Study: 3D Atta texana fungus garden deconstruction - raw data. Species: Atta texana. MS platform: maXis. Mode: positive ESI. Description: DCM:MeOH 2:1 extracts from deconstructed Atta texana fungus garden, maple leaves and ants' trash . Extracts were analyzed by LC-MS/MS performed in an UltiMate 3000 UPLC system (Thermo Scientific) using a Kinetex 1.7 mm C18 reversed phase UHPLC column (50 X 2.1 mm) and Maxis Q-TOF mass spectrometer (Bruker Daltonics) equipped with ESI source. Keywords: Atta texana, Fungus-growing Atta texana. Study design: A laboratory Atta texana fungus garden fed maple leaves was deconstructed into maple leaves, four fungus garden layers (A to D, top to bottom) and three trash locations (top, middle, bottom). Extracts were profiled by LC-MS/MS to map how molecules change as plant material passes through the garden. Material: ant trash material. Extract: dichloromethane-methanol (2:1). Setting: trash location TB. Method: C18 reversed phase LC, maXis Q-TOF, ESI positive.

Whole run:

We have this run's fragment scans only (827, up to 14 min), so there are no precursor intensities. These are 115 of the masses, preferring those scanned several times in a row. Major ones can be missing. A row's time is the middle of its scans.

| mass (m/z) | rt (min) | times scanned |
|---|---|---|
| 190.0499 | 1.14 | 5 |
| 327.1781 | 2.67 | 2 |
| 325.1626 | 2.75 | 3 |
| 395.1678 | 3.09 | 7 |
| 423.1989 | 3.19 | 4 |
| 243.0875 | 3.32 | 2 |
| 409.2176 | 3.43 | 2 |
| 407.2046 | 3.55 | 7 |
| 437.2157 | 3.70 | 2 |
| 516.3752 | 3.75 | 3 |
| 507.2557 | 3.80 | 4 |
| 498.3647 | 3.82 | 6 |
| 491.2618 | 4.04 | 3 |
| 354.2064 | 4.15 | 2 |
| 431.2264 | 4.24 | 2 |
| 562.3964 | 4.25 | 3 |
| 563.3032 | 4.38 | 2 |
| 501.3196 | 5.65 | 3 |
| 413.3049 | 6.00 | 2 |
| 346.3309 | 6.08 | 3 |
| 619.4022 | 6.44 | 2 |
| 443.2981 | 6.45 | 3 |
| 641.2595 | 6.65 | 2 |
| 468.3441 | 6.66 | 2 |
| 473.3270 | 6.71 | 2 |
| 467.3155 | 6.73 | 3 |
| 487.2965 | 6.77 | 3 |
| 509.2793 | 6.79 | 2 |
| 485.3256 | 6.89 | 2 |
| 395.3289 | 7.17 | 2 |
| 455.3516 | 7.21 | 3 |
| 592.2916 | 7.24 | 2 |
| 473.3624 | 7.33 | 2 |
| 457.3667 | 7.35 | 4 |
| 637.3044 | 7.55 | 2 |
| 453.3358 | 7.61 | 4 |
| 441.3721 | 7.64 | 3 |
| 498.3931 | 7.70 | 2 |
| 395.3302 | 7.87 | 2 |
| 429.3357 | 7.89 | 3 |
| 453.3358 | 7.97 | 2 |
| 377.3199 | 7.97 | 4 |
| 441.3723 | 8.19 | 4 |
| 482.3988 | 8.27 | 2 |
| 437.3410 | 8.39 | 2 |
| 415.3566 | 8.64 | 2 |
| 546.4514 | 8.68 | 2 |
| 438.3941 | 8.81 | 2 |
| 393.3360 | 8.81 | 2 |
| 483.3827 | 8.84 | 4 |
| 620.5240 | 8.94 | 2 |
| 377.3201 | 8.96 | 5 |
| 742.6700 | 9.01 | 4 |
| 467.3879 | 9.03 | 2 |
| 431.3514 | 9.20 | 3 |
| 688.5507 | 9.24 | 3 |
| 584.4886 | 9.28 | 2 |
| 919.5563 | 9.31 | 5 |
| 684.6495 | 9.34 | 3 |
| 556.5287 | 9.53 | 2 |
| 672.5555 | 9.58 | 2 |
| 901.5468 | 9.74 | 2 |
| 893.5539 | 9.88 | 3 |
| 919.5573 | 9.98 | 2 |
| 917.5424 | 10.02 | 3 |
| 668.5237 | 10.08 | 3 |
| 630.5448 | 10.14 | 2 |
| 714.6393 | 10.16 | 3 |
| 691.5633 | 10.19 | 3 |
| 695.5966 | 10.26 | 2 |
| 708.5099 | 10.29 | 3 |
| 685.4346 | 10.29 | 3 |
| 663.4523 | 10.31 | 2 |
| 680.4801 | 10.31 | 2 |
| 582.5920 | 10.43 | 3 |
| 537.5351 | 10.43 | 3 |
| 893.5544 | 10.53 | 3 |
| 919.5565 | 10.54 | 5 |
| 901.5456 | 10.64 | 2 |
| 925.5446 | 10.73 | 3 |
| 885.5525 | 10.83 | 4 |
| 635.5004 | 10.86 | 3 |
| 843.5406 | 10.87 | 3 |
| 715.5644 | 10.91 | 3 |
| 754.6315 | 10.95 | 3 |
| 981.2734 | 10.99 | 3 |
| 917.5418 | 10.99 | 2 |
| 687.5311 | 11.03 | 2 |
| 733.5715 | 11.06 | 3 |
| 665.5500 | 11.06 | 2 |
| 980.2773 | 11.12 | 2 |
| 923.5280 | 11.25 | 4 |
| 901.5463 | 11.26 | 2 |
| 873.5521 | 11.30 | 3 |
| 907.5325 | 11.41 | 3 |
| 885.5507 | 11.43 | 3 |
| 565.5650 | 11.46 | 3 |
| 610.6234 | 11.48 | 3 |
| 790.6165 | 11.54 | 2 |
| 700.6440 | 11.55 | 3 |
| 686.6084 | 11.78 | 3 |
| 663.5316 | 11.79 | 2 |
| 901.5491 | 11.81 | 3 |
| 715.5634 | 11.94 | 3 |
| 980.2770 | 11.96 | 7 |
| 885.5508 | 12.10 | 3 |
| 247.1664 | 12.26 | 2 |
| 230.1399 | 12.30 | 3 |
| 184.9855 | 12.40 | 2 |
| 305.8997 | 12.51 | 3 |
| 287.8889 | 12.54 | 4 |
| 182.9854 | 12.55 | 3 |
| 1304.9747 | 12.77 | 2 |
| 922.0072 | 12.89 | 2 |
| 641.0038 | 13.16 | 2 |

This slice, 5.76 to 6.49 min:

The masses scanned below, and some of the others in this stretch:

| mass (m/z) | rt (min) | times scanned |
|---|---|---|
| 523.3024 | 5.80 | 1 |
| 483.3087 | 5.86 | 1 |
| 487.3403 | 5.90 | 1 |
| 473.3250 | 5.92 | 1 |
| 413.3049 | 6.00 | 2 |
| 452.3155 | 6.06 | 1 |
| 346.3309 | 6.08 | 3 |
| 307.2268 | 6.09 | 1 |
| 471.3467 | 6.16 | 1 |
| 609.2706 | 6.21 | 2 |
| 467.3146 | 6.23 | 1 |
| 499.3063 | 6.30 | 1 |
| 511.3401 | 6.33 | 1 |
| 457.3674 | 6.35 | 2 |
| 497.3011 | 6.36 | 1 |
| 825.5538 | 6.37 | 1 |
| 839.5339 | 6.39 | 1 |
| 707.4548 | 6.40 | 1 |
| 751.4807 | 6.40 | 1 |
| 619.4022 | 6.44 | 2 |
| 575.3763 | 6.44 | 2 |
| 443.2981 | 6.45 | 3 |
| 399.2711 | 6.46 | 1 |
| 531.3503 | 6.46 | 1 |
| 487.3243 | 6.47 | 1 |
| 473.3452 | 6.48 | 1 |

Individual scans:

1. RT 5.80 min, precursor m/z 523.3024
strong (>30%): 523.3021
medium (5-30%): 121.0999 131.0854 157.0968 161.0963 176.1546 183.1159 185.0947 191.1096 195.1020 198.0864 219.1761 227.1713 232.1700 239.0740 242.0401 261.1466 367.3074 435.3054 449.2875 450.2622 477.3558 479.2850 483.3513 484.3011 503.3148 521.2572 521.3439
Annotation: Best ion formula, uncertain: C30H44NaO6+. This scan alone may not settle the call.

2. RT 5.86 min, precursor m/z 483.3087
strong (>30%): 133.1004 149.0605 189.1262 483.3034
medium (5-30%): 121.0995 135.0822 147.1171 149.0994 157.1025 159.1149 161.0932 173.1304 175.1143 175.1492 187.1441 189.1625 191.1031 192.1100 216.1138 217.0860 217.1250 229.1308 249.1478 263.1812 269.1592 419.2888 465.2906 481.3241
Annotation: By mass alone: 147.1171 C11H15+, 133.1004 C10H13+.

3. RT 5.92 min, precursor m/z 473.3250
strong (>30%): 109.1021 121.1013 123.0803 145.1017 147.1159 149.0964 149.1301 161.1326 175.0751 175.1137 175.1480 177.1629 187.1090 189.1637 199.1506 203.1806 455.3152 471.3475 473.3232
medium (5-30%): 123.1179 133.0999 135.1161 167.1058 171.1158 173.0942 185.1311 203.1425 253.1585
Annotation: C29H45O5+; most likely C29H44O5 as [M+H]+. No structure assigned. (p = 0.75).
Peak formulas, by exact mass: 473.3232: C29H45O5+ (precursor); 455.3152: C29H43O4+ (H2O lost); 253.1585: C18H21O+; 203.1425: C14H19O+; 189.1637: C14H21+; 177.1629: C13H21+; 175.1480: C13H19+; 175.0751: C11H11O2+; 171.1158: C13H15+; 167.1058: C10H15O2+; 161.1326: C12H17+; 149.0964: C10H13O+; 147.1159: C11H15+; 145.1017: C11H13+; 135.1161: C10H15+; 123.0803: C8H11O+; 121.1013: C9H13+

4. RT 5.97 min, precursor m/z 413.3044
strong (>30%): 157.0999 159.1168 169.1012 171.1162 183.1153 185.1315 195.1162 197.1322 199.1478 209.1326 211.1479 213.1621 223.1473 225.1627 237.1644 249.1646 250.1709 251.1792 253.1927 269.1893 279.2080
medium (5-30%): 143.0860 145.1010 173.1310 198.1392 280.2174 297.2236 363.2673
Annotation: Ion formula C27H41O3+; adduct and structure open. (p = 0.99).
Peak formulas, by exact mass: 363.2673: C26H35O+; 280.2174: C21H28+•; 269.1893: C19H25O+ (C8H16O2 lost); 251.1792: C19H23+ (C8H18O3 lost); 250.1709: C19H22+•; 237.1644: C18H21+ (C9H20O3 lost); 225.1627: C17H21+ (C10H20O3 lost); 223.1473: C17H19+ (C10H22O3 lost); 211.1479: C16H19+; 209.1326: C16H17+; 199.1478: C15H19+; 198.1392: C15H18+•; 197.1322: C15H17+; 195.1162: C15H15+; 185.1315: C14H17+; 171.1162: C13H15+; 169.1012: C13H13+; 159.1168: C12H15+; 145.1010: C11H13+; 143.0860: C11H11+

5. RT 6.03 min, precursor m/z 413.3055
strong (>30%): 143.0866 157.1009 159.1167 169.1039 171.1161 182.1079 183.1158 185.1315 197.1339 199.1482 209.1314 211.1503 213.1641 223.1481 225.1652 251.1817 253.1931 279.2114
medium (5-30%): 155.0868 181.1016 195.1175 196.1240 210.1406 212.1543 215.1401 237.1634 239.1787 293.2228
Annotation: Ion formula C27H41O3+; adduct and structure open. (p = 0.99). Class: Steroids and steroid derivatives.
Peak formulas, by exact mass: 279.2114: C21H27+ (C6H14O3 lost); 239.1787: C18H23+ (C9H18O3 lost); 237.1634: C18H21+ (C9H20O3 lost); 223.1481: C17H19+ (C10H22O3 lost); 213.1641: C16H21+; 210.1406: C16H18+•; 209.1314: C16H17+; 199.1482: C15H19+; 196.1240: C15H16+•; 195.1175: C15H15+; 185.1315: C14H17+; 183.1158: C14H15+; 182.1079: C14H14+•; 181.1016: C14H13+; 171.1161: C13H15+; 159.1167: C12H15+; 157.1009: C12H13+

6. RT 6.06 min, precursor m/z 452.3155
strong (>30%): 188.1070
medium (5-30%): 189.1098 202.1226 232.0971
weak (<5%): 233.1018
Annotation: Best ion formula, uncertain: C29H42NO3+. (p = 0.73).
Peak formulas, by exact mass: 232.0971: C13H14NO3+; 202.1226: C13H16NO+; 188.1070: C12H14NO+

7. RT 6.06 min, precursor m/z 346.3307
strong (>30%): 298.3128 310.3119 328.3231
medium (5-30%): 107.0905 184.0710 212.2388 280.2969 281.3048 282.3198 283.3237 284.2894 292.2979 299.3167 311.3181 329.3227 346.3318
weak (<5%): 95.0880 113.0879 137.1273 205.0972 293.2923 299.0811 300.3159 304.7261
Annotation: Ion formula C20H44NO3+; adduct and structure open. This scan alone may not settle the call.

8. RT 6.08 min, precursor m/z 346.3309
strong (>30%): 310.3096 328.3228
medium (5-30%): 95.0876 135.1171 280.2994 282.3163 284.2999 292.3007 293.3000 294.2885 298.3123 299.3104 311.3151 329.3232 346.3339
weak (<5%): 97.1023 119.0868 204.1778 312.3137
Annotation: Ion formula C20H44NO3+; adduct and structure open. This scan alone may not settle the call. (p = 0.96).
Peak formulas, by exact mass: 346.3339: C20H44NO3+ (precursor); 310.3096: C20H40NO+ (2 H2O lost); 292.3007: C20H38N+ (3 H2O lost); 282.3163: C19H40N+ (CH2O2 + H2O lost); 280.2994: C19H38N+; 135.1171: C10H15+

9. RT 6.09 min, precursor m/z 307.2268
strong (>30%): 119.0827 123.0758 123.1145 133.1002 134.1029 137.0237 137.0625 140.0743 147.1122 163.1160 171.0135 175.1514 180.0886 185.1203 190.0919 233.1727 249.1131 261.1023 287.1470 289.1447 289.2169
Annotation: C19H31O3+; most likely C19H30O3 as [M+H]+. No structure assigned.

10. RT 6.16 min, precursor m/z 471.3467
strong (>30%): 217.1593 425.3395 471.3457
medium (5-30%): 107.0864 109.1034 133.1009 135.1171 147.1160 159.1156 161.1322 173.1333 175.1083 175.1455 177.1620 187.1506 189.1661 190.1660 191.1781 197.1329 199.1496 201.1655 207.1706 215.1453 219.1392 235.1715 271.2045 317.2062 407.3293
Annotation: Ion formula C30H47O4+; adduct and structure open. This scan alone may not settle the call.

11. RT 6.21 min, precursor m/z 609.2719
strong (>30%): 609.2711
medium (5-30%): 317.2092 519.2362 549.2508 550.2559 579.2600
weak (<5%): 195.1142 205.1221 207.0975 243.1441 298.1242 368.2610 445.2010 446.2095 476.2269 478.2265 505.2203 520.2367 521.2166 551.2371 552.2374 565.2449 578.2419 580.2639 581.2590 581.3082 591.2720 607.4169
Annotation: Neutral losses: CH2O to 579.2600, C2H4O2 to 549.2508.

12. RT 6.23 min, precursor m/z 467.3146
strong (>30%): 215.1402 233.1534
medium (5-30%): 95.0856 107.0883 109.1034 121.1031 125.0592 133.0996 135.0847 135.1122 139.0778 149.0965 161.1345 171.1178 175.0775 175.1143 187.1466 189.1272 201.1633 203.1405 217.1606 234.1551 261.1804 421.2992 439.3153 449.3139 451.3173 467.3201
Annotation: Best ion formula, uncertain: C30H43O4+.

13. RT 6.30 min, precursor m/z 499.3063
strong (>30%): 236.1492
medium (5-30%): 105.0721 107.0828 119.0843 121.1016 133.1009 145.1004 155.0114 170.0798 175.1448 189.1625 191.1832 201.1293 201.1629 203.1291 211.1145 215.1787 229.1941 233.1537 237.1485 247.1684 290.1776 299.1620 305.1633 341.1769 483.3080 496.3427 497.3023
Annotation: By mass alone: 145.1004 C11H13+, 133.1009 C10H13+, 121.1016 C9H13+.

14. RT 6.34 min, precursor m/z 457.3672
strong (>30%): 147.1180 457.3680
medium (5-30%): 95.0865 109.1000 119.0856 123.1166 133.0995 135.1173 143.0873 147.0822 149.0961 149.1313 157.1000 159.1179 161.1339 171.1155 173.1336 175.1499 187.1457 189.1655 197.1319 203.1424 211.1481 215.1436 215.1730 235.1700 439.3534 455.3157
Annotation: Ion formula C30H49O3+; adduct and structure open.

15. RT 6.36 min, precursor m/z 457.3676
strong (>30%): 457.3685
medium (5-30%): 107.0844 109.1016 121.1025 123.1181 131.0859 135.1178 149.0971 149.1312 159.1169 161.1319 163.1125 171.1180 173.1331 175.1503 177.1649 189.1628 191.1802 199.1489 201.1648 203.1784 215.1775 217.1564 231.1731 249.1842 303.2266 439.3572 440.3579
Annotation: Ion formula C30H49O3+; adduct and structure open.

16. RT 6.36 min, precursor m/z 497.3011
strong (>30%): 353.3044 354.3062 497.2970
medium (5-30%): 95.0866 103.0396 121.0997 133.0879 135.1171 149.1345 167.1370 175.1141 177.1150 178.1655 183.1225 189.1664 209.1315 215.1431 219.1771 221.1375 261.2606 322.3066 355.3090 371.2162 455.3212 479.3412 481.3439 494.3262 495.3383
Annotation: By mass alone: 135.1171 C10H15+, 103.0396 C4H7O3+.

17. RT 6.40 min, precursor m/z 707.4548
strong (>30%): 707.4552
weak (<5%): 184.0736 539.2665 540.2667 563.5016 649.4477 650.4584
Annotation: Formula candidates: C40H69O6P2+, score 0.09.

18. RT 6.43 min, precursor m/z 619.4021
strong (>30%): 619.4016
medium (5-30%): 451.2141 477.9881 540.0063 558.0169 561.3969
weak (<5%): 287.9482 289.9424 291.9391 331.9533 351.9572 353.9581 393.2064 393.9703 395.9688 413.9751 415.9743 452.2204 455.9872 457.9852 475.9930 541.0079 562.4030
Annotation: Best ion formula, uncertain: C30H60NaO11+.

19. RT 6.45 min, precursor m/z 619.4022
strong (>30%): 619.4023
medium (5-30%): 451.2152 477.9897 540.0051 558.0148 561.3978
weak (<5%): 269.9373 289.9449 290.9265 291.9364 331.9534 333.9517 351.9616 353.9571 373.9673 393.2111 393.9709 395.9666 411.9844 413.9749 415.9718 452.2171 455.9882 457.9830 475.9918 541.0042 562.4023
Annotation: Best ion formula, uncertain: C30H60NaO11+.

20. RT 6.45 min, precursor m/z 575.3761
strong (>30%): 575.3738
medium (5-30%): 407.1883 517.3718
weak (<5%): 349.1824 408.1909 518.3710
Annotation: C28H56NaO10+; most likely C28H56O10 as [M+Na]+. No structure assigned. (p = 0.99).
Candidates for C28H56O10 [M+Na]+, with the chance of each: CCCCCCCCCCCCOCCOCCOCCOCCOCCOCCOCCOCC(=O)O (0.45); CCCCCCCCCCCCOC(=O)COCCOCCOCCOCCOCCOCCOCCO (in silico) (0.05); something else (0.50)
Peak formulas, by exact mass: 575.3738: C28H56NaO10+ (precursor); 407.1883: C16H32NaO10+ (C12H24 lost); 349.1824: C14H30NaO8+

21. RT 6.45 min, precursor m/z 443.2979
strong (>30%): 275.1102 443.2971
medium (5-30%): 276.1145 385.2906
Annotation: C22H44NaO7+; most likely C22H44O7 as [M+Na]+. No structure assigned. (p = 0.99).
Peak formulas, by exact mass: 443.2971: C22H44NaO7+ (precursor); 385.2906: C20H42NaO5+ (C2H2O2 lost); 275.1102: C10H20NaO7+ (C12H24 lost)

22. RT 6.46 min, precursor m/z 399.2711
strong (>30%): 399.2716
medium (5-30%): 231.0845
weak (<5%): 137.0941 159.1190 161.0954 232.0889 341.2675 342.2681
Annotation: C20H40NaO6+; most likely C20H40O6 as [M+Na]+. No structure assigned. (p = 0.92).
Candidates for C20H40O6 [M+Na]+, with the chance of each: 2-[2-[2-(2-dodecoxyethoxy)ethoxy]ethoxy]acetic acid, CCCCCCCCCCCCOCCOCCOCCOCC(=O)O (0.12); something else (0.88)
Peak formulas, by exact mass: 399.2716: C20H40NaO6+ (precursor); 231.0845: C8H16NaO6+ (C12H24 lost); 161.0954: C11H13O+; 137.0941: C7H14NaO+

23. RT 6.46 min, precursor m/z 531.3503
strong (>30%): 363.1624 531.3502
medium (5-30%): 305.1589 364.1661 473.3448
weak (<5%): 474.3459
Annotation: C26H52NaO9+; most likely C26H52O9 as [M+Na]+. No structure assigned. (p = 0.99).
Peak formulas, by exact mass: 531.3502: C26H52NaO9+ (precursor); 363.1624: C14H28NaO9+ (C12H24 lost); 305.1589: C14H25O7+

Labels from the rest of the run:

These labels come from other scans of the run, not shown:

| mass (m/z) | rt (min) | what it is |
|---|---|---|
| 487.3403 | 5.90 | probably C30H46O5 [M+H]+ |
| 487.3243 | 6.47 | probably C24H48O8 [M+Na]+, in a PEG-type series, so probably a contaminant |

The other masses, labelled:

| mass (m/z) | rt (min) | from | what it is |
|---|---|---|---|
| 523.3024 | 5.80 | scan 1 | tentatively C30H44NaO6+ |
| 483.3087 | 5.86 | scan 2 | unlabelled |
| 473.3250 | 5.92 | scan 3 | probably C29H44O5 [M+H]+ |
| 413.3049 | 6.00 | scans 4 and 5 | C27H41O3+ |
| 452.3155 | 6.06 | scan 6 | tentatively C29H42NO3+ |
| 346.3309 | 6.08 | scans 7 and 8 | probably C20H44NO3+ |
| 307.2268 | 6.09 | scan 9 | probably C19H30O3 [M+H]+ |
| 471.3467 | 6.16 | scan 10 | probably C30H47O4+ |
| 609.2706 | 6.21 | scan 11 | unlabelled |
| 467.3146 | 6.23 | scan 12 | tentatively C30H43O4+ |
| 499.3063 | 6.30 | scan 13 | unlabelled |
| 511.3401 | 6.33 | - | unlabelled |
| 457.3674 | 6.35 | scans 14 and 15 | probably C30H49O3+ |
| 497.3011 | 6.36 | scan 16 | unlabelled |
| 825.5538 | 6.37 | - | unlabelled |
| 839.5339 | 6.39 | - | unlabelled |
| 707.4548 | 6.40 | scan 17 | unlabelled |
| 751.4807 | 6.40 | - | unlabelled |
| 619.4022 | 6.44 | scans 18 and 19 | tentatively C30H60NaO11+, in a PEG-type series, so probably a contaminant |
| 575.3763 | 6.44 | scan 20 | probably C28H56O10 [M+Na]+, in a PEG-type series, so probably a contaminant |
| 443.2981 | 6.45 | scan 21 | probably C22H44O7 [M+Na]+, in a PEG-type series, so probably a contaminant |
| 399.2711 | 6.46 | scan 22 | probably C20H40O6 [M+Na]+, in a PEG-type series, so probably a contaminant |
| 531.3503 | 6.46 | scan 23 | probably C26H52O9 [M+Na]+, in a PEG-type series, so probably a contaminant |
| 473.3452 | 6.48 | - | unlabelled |